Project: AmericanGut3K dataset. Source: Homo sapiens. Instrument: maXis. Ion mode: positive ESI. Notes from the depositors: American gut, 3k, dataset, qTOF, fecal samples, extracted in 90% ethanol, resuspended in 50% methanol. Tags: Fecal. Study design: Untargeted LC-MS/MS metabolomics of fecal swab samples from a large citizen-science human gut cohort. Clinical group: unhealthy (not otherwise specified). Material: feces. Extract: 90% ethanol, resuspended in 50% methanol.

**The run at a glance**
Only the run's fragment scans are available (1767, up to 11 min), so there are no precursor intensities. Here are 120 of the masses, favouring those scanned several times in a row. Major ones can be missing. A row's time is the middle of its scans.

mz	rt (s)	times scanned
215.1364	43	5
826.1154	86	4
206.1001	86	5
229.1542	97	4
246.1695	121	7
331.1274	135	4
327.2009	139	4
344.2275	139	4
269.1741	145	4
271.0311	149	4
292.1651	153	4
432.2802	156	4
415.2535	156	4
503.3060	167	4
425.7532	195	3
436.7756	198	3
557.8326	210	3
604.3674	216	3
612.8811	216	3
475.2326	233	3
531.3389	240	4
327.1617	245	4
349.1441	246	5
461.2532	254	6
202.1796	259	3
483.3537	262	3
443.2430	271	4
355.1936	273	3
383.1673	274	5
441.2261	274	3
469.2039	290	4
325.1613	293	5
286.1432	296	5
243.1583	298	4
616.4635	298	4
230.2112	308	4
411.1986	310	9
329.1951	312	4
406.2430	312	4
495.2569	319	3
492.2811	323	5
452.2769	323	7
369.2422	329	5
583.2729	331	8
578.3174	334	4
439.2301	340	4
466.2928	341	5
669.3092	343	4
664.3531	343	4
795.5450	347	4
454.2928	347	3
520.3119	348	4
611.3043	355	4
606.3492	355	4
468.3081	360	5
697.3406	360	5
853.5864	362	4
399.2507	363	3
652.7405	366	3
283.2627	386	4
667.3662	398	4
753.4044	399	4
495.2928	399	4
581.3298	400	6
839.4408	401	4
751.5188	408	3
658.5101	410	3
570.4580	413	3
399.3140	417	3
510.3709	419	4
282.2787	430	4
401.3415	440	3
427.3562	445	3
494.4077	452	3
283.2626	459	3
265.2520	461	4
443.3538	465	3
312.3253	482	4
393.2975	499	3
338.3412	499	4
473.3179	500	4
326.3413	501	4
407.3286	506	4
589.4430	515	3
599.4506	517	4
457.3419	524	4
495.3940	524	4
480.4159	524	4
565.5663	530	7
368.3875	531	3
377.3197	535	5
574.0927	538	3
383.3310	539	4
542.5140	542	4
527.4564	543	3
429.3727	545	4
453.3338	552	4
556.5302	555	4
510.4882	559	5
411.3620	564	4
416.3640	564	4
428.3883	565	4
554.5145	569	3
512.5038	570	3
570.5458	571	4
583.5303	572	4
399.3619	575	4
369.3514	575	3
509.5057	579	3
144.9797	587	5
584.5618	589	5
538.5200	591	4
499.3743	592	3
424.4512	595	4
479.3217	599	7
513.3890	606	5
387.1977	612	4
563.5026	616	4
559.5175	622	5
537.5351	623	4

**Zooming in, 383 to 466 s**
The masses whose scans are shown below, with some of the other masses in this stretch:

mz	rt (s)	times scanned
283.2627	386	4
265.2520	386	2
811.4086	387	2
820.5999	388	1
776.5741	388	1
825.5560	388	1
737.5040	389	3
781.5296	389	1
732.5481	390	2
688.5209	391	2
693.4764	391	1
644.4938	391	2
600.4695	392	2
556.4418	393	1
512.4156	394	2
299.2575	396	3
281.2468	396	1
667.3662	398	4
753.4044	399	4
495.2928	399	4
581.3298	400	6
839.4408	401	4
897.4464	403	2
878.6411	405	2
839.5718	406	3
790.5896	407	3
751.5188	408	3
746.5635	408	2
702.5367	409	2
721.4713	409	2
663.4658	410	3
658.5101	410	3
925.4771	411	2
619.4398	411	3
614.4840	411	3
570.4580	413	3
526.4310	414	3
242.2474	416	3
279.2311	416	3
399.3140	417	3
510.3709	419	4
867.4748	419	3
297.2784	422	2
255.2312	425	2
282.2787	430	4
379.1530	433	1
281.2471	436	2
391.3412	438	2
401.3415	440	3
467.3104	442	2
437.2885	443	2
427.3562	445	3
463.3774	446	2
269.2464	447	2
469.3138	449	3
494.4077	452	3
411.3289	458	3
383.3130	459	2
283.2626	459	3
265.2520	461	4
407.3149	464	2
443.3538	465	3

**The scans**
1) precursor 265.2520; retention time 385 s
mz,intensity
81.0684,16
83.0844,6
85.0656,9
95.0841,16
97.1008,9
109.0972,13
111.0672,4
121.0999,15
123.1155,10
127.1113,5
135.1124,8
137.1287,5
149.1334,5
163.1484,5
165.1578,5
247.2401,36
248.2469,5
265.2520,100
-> The ion is C18H33O+. Confidence 1.00. Likely class: Fatty Acyls.
Assigned peaks:
  m/z 81.0684 C6H9+ (C12H24O lost)
  m/z 83.0844 C6H11+ (C12H22O lost)
  m/z 85.0656 C5H9O+ (C13H24 lost)
  m/z 95.0841 C7H11+ (C11H22O lost)
  m/z 97.1008 C7H13+ (C11H20O lost)
  m/z 121.0999 C9H13+ (C9H20O lost)
  m/z 123.1155 C9H15+ (C9H18O lost)
  m/z 127.1113 C8H15O+ (C10H18 lost)
  m/z 163.1484 C12H19+ (C6H14O lost)
  m/z 247.2401 C18H31+ (H2O lost)
  m/z 265.2520 C18H33O+ precursor

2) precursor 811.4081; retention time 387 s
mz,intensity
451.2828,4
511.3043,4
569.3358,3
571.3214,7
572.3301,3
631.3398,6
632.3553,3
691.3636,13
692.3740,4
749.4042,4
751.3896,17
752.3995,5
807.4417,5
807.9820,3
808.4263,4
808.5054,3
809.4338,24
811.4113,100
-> Tentative composition C41H63O16+. A better scan would help confirm this. Confidence 0.75.
Candidates for C41H62O16 [M+H]+, with the chance of each:
  0.10 CCOCC1C2(C)CCC3C(C)(C(OC(C)=O)C(OC(C)=O)C4(C)C3(O)CC(C)C3OC34C(=O)OC)C2C(OC(C)=O)C(OC(C)=O)C1(COC)C(C)OC(C)=O
  0.08 CCOCC1(C(C)OC(C)=O)C(OC(C)=O)C(OC(C)=O)C2C(C)(CCC3C2(C)C(OC(C)=O)C(OC(C)=O)C2(C)C3(O)CC(C)C3OC32C(=O)OC)C1COC
  0.82 other
Assigned peaks:
  m/z 451.2828 C29H39O4+
  m/z 511.3043 C31H43O6+
  m/z 571.3214 C33H47O8+
  m/z 572.3301 C33H48O8+•
  m/z 631.3398 C35H51O10+ (C6H12O6 lost)
  m/z 691.3636 C37H55O12+ (C4H8O4 lost)
  m/z 692.3740 C37H56O12+•
  m/z 749.4042 C40H61O13+ (CH2O3 lost)
  m/z 751.3896 C39H59O14+ (C2H4O2 lost)
  m/z 752.3995 C39H60O14+•
  m/z 811.4113 C41H63O16+ precursor

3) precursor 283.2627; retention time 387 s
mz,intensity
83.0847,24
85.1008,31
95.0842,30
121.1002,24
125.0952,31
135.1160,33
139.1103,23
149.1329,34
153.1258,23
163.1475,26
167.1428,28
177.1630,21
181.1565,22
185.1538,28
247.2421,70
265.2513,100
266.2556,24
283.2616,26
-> The ion is C18H35O2+. Confidence 1.00.
Assigned peaks:
  m/z 83.0847 C6H11+
  m/z 85.1008 C6H13+ (C12H22O2 lost)
  m/z 95.0842 C7H11+ (C11H24O2 lost)
  m/z 121.1002 C9H13+
  m/z 125.0952 C8H13O+ (C10H22O lost)
  m/z 135.1160 C10H15+
  m/z 139.1103 C9H15O+ (C9H20O lost)
  m/z 149.1329 C11H17+
  m/z 153.1258 C10H17O+ (C8H18O lost)
  m/z 167.1428 C11H19O+ (C7H16O lost)
  m/z 181.1565 C12H21O+ (C6H14O lost)
  m/z 185.1538 C11H21O2+ (C7H14 lost)
  m/z 247.2421 C18H31+ (2 H2O lost)
  m/z 265.2513 C18H33O+ (H2O lost)
  m/z 283.2616 C18H35O2+ precursor

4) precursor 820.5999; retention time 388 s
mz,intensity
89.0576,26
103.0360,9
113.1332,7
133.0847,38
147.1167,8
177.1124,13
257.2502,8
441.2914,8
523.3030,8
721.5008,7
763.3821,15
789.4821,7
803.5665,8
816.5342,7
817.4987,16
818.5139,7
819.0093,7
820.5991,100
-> Tentative composition C40H86NO15+.

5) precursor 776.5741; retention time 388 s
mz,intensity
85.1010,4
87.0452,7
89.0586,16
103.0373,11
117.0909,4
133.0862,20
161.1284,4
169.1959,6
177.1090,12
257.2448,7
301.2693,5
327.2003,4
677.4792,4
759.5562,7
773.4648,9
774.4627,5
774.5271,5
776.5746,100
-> Tentative composition C38H82NO14+.

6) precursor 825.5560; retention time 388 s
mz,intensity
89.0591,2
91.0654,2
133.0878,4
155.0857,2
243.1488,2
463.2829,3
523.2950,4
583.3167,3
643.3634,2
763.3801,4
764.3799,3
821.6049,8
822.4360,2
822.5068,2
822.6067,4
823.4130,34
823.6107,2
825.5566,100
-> Tentative composition C40H82NaO15+. Another ion of the same compound would help confirm this.

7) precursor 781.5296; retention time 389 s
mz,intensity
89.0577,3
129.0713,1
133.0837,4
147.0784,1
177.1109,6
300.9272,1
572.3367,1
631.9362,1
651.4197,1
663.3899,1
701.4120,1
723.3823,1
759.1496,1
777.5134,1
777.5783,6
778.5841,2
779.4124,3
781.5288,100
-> Tentative composition C38H78NaO14+. Another ion of the same compound would help confirm this.

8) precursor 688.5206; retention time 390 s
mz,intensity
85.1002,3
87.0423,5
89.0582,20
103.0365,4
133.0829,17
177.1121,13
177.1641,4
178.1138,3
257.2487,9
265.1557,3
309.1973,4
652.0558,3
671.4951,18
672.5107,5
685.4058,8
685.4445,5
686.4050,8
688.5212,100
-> Ion C34H74NO12+, likely [M+NH4]+ of C34H70O12; structure open.

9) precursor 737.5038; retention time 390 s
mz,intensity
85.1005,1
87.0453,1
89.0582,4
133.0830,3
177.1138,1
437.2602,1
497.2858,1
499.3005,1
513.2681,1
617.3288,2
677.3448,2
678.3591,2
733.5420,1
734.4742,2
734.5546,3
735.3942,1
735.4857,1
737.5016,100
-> Tentative composition C36H74NaO13+. Another ion of the same compound would help confirm this.

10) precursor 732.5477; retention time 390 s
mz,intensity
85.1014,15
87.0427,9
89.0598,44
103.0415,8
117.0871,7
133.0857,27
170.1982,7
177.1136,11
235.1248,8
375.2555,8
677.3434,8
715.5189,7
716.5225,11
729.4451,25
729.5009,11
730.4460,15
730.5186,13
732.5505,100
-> Precursor loses NH3 to 715.5189. Small ions: 89.0598 C4H9O2+, 87.0427 C4H7O2+, 85.1014 C6H13+. Commonly read as 89.0598 (polyethylene glycol unit), though other structures fit. No formula scored well. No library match.

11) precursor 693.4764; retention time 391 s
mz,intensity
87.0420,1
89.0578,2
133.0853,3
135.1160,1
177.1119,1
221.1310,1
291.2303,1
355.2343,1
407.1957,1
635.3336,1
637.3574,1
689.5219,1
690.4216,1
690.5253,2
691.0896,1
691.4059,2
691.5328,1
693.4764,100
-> Comes out with scan 8, and the two masses fit one molecule, C34H70O12, as [M+NH4]+ there and [M+Na]+ here. Going by this scan only: Tentative composition C36H69O12+. A better scan would help confirm this.

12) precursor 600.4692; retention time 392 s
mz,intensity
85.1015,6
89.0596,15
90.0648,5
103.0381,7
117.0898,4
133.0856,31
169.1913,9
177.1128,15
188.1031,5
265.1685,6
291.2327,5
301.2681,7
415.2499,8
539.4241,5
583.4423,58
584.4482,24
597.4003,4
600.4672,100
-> The ion is C30H66NO10+. Confidence 0.99. Likely class: Organooxygen compounds.
Assigned peaks:
  m/z 85.1015 C6H13+
  m/z 89.0596 C4H9O2+
  m/z 103.0381 C4H7O3+
  m/z 117.0898 C6H13O2+
  m/z 133.0856 C6H13O3+
  m/z 177.1128 C11H15NO+•
  m/z 415.2499 C18H39O10+ (C12H27N lost)
  m/z 583.4423 C30H63O10+ (NH3 lost)
  m/z 600.4672 C30H66NO10+ precursor

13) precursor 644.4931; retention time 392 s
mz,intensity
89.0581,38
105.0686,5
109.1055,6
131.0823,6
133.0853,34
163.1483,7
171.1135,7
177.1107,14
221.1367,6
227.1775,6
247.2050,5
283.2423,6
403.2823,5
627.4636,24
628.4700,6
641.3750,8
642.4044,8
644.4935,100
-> Tentatively CCCCCCCCCCCCOCCOCCOCCOCCOCCOCCOCCOCCOCCOCCO or a related isomer (C32H66O11, [M+NH4]+). Confidence 0.69.
Assigned peaks:
  m/z 89.0581 C4H9O2+
  m/z 105.0686 C8H9+
  m/z 133.0853 C6H13O3+
  m/z 163.1483 C12H19+
  m/z 177.1107 C8H17O4+
  m/z 221.1367 C10H21O5+
  m/z 227.1775 C17H23+
  m/z 247.2050 C17H27O+
  m/z 283.2423 C21H31+
  m/z 627.4636 C32H67O11+ (NH3 lost)
  m/z 644.4935 C32H70NO11+ precursor

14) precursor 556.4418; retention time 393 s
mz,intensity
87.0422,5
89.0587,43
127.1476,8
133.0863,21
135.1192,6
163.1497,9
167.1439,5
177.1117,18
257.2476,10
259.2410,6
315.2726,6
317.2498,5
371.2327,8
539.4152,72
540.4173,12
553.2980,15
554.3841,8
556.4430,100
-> Tentatively Octaethylene glycol monododecyl ether, CCCCCCCCCCCCOCCOCCOCCOCCOCCOCCOCCOCCO or a related isomer (C28H58O9, [M+NH4]+). Confidence 0.57.
Assigned peaks:
  m/z 89.0587 C4H9O2+
  m/z 127.1476 C9H19+
  m/z 133.0863 C6H13O3+
  m/z 177.1117 C8H17O4+
  m/z 257.2476 C16H33O2+
  m/z 259.2410 C19H31+
  m/z 539.4152 C28H59O9+ (NH3 lost)
  m/z 556.4430 C28H62NO9+ precursor

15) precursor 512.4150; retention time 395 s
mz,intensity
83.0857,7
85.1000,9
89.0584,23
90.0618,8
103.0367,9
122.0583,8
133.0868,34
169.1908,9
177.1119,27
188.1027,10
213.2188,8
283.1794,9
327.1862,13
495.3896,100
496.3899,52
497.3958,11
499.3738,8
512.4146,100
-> The ion is C26H58NO8+. Confidence 0.99. Likely class: Organooxygen compounds.
Assigned peaks:
  m/z 83.0857 C6H11+
  m/z 85.1000 C6H13+
  m/z 89.0584 C4H9O2+
  m/z 177.1119 C8H17O4+
  m/z 213.2188 C14H29O+
  m/z 495.3896 C26H55O8+ (NH3 lost)
  m/z 512.4146 C26H58NO8+ precursor

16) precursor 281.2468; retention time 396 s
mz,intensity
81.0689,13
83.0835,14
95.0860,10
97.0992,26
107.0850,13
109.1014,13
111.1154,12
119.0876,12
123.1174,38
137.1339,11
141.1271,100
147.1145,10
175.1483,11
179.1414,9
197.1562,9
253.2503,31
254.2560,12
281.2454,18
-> The ion is C18H33O2+. Confidence 1.00.
Assigned peaks:
  m/z 81.0689 C6H9+
  m/z 95.0860 C7H11+ (C11H22O2 lost)
  m/z 107.0850 C8H11+ (C10H22O2 lost)
  m/z 109.1014 C8H13+ (C10H20O2 lost)
  m/z 111.1154 C8H15+ (C10H18O2 lost)
  m/z 123.1174 C9H15+ (C9H18O2 lost)
  m/z 141.1271 C9H17O+ (C9H16O lost)
  m/z 179.1414 C12H19O+ (C6H14O lost)
  m/z 253.2503 C17H33O+ (CO lost)
  m/z 281.2454 C18H33O2+ precursor

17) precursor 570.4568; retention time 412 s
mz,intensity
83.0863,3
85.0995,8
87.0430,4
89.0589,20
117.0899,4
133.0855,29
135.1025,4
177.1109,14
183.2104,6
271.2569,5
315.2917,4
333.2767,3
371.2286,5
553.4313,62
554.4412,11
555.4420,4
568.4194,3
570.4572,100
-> Ion C29H64NO9+, likely [M+NH4]+ of C29H60O9; structure open. Confidence 0.93.
Candidates for C29H60O9 [M+NH4]+, with the chance of each:
  0.33 CCCCCCCCCCCCCOCCOCCOCCOCCOCCOCCOCCOCCO
  0.07 CC(C)CCCCCCCCCCOCCOCCOCCOCCOCCOCCOCCOCCO
  0.60 other
Assigned peaks:
  m/z 83.0863 C6H11+
  m/z 87.0430 C4H7O2+
  m/z 89.0589 C4H9O2+
  m/z 117.0899 C6H13O2+
  m/z 133.0855 C6H13O3+
  m/z 177.1109 C8H17O4+
  m/z 183.2104 C13H27+
  m/z 553.4313 C29H61O9+ (NH3 lost)
  m/z 570.4572 C29H64NO9+ precursor

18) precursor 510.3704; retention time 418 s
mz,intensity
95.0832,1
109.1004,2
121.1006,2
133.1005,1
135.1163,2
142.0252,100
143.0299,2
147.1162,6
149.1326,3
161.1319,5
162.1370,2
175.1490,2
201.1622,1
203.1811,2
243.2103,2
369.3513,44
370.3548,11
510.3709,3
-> Level 3: C29H52NO4P | [M+H]+ | CC(C)CCCC(C)C1CCC2C3CC=C4CC(OP(=O)(O)OCCN)CCC4(C)C3CCC12C or isomer.
Assigned peaks:
  m/z 109.1004 C8H13+
  m/z 121.1006 C9H13+
  m/z 133.1005 C10H13+
  m/z 135.1163 C10H15+
  m/z 142.0252 C2H9NO4P+
  m/z 147.1162 C11H15+
  m/z 149.1326 C11H17+
  m/z 161.1319 C12H17+
  m/z 201.1622 C15H21+
  m/z 243.2103 C18H27+
  m/z 369.3513 C27H45+ (C2H8NO4P lost)
  m/z 510.3709 C29H53NO4P+ precursor

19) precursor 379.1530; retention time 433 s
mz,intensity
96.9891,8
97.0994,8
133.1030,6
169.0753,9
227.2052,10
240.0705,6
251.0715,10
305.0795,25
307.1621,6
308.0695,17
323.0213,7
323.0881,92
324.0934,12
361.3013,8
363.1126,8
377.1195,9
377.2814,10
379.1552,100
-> Ion C23H23O5+, likely [M+H]+ of C23H22O5; structure open. Confidence 0.83. Likely class: Benzopyrans.
Assigned peaks:
  m/z 305.0795 C19H13O4+ (C4H10O lost)
  m/z 323.0881 C19H15O5+ (C4H8 lost)
  m/z 379.1552 C23H23O5+ precursor

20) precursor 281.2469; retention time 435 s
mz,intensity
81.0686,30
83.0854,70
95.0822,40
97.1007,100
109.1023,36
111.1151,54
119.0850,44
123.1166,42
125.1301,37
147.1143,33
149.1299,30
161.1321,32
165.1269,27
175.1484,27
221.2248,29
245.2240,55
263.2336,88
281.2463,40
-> The ion is C18H33O2+. Confidence 1.00.
Assigned peaks:
  m/z 81.0686 C6H9+
  m/z 83.0854 C6H11+ (C12H22O2 lost)
  m/z 97.1007 C7H13+ (C11H20O2 lost)
  m/z 111.1151 C8H15+ (C10H18O2 lost)
  m/z 119.0850 C9H11+
  m/z 123.1166 C9H15+ (C9H18O2 lost)
  m/z 165.1269 C11H17O+ (C7H16O lost)
  m/z 221.2248 C16H29+ (C2H4O2 lost)
  m/z 245.2240 C18H29+ (2 H2O lost)
  m/z 263.2336 C18H31O+ (H2O lost)
  m/z 281.2463 C18H33O2+ precursor

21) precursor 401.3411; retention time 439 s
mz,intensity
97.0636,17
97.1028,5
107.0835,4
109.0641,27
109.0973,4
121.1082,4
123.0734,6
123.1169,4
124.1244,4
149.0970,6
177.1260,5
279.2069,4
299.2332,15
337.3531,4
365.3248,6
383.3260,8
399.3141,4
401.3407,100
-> The ion is C27H45O2+. Confidence 0.99. Likely class: Steroids and steroid derivatives.
Candidates for C27H44O2 [M+H]+, with the chance of each:
  0.25 alfacalcidol, C=C1C(=CC=C2CCCC3(C)C2CCC3C(C)CCCC(C)C)CC(O)CC1O
  0.05 7-alpha-hydroxy-4-cholesten-3-one, CC(C)CCCC(C)C1CCC2C3C(O)CC4=CC(=O)CCC4(C)C3CCC12C
  0.05 CC(C)CCC(O)C(C)C1CCC2C3CCC4=CC(=O)CCC4(C)C3CCC12C
  0.65 other
Assigned peaks:
  m/z 97.0636 C6H9O+
  m/z 109.0641 C7H9O+
  m/z 123.1169 C9H15+
  m/z 177.1260 C12H17O+
  m/z 299.2332 C21H31O+ (C6H14O lost)
  m/z 383.3260 C27H43O+ (H2O lost)
  m/z 401.3407 C27H45O2+ precursor

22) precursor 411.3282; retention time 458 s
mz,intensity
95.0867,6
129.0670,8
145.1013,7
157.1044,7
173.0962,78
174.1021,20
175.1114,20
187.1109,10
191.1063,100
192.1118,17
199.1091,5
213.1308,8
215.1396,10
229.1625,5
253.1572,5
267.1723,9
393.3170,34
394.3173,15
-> Ion C28H43O2+, likely [M+H]+ of C28H42O2; structure open. Confidence 0.93. Likely class: Steroids and steroid derivatives.
Candidates, with the chance of each:
  0.18 C=C(CCC(C)C1CCC2C3=C(CCC21C)C1(C)CCC(O)CC1=CC3=O)C(C)C as [M+H]+ (in silico)
  0.13 Ergosterol peroxide, CC(C)C(C)C=CC(C)C1CCC2C1(C)CCC1C23C=CC2(CC(O)CCC12C)OO3 as [M+H-H2O]+
  0.69 other
Assigned peaks:
  m/z 145.1013 C11H13+
  m/z 173.0962 C12H13O+
  m/z 175.1114 C12H15O+
  m/z 187.1109 C13H15O+
  m/z 191.1063 C12H15O2+
  m/z 253.1572 C18H21O+ (C10H22O lost)
  m/z 267.1723 C19H23O+ (C9H20O lost)

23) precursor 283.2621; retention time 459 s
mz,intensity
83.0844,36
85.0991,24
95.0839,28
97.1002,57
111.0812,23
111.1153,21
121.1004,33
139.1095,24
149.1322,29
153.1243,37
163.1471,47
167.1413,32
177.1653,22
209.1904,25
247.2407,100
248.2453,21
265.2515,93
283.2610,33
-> The ion is C18H35O2+. Confidence 1.00.
Assigned peaks:
  m/z 83.0844 C6H11+
  m/z 95.0839 C7H11+ (C11H24O2 lost)
  m/z 97.1002 C7H13+ (C11H22O2 lost)
  m/z 111.1153 C8H15+ (C10H20O2 lost)
  m/z 121.1004 C9H13+
  m/z 149.1322 C11H17+
  m/z 167.1413 C11H19O+ (C7H16O lost)
  m/z 209.1904 C14H25O+ (C4H10O lost)
  m/z 247.2407 C18H31+ (2 H2O lost)
  m/z 265.2515 C18H33O+ (H2O lost)
  m/z 283.2610 C18H35O2+ precursor

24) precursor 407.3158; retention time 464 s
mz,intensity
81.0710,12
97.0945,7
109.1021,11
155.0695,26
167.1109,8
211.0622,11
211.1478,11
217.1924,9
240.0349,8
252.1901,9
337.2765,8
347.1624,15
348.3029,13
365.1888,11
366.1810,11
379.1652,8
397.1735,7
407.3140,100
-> Tentative composition C25H43O4+.

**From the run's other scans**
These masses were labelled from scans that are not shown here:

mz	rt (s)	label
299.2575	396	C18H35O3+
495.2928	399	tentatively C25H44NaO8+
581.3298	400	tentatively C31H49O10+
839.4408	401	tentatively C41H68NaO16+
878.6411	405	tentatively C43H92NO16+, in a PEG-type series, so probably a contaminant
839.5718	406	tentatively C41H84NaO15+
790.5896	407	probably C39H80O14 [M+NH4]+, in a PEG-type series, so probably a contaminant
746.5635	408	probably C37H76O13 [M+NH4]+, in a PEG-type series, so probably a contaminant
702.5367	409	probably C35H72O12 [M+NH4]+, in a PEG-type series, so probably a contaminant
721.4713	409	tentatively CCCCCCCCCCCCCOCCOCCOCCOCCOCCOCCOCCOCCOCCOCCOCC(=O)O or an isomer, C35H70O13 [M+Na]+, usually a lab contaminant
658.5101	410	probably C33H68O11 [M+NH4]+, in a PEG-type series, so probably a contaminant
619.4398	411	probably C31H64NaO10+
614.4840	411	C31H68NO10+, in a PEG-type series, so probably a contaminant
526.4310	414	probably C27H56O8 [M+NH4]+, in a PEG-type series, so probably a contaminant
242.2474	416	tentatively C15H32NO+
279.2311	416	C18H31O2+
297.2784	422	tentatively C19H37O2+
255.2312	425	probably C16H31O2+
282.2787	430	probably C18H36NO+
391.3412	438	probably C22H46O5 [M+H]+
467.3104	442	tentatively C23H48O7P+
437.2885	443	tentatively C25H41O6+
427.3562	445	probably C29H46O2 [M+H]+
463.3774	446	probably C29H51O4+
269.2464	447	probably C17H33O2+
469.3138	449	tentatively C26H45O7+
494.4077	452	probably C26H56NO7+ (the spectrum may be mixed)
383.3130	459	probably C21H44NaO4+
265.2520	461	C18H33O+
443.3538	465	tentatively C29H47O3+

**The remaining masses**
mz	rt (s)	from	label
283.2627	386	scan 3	C18H35O2+
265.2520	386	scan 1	C18H33O+
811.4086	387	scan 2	tentatively C41H63O16+
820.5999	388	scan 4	tentatively C40H86NO15+, in a PEG-type series, so probably a contaminant
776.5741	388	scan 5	tentatively C38H82NO14+, in a PEG-type series, so probably a contaminant
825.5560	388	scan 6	tentatively C40H82NaO15+
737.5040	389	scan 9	tentatively C36H74NaO13+
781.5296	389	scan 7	tentatively C38H78NaO14+
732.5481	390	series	probably an ethoxylated polymer, in a series with steps of C2H4O
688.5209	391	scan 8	probably C34H70O12 [M+NH4]+, in a PEG-type series, so probably a contaminant
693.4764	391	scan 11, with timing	tentatively C36H69O12+, though it may just be [M+Na]+ of the molecule that gives 688.5209 (C34H70O12)
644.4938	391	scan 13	tentatively CCCCCCCCCCCCOCCOCCOCCOCCOCCOCCOCCOCCOCCOCCO or an isomer, C32H66O11 [M+NH4]+, usually a lab contaminant
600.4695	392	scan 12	C30H66NO10+, in a PEG-type series, so probably a contaminant
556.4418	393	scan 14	tentatively Octaethylene glycol monododecyl ether or an isomer, C28H58O9 [M+NH4]+, usually a lab contaminant
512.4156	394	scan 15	C26H58NO8+, in a PEG-type series, so probably a contaminant
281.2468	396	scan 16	C18H33O2+
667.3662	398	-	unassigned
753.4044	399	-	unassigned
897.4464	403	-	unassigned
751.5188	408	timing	probably [M+Na]+ of the molecule that gives 746.5635 (C37H76O13), in a PEG-type series, so probably a contaminant
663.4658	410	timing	probably [M+Na]+ of the molecule that gives 658.5101 (C33H68O11), in a PEG-type series, so probably a contaminant
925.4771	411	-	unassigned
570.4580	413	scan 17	probably C29H60O9 [M+NH4]+, in a PEG-type series, so probably a contaminant
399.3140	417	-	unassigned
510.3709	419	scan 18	tentatively CC(C)CCCC(C)C1CCC2C3CC=C4CC(OP(=O)(O)OCCN)CCC4(C)C3CCC12C or an isomer, C29H52NO4P [M+H]+
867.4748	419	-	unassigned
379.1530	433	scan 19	probably C23H22O5 [M+H]+
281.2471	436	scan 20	C18H33O2+
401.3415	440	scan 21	C27H45O2+
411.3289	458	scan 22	probably C28H42O2 [M+H]+
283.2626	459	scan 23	C18H35O2+
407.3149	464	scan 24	tentatively C25H43O4+

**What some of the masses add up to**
- At 408 s, 2 masses probably come from one molecule, C37H76O13, in a PEG-type series, so probably a contaminant: 746.5635 [M+NH4]+ and 751.5188 [M+Na]+.
- At 410 s, 2 masses probably come from one molecule, C33H68O11, in a PEG-type series, so probably a contaminant: 658.5101 [M+NH4]+ and 663.4658 [M+Na]+.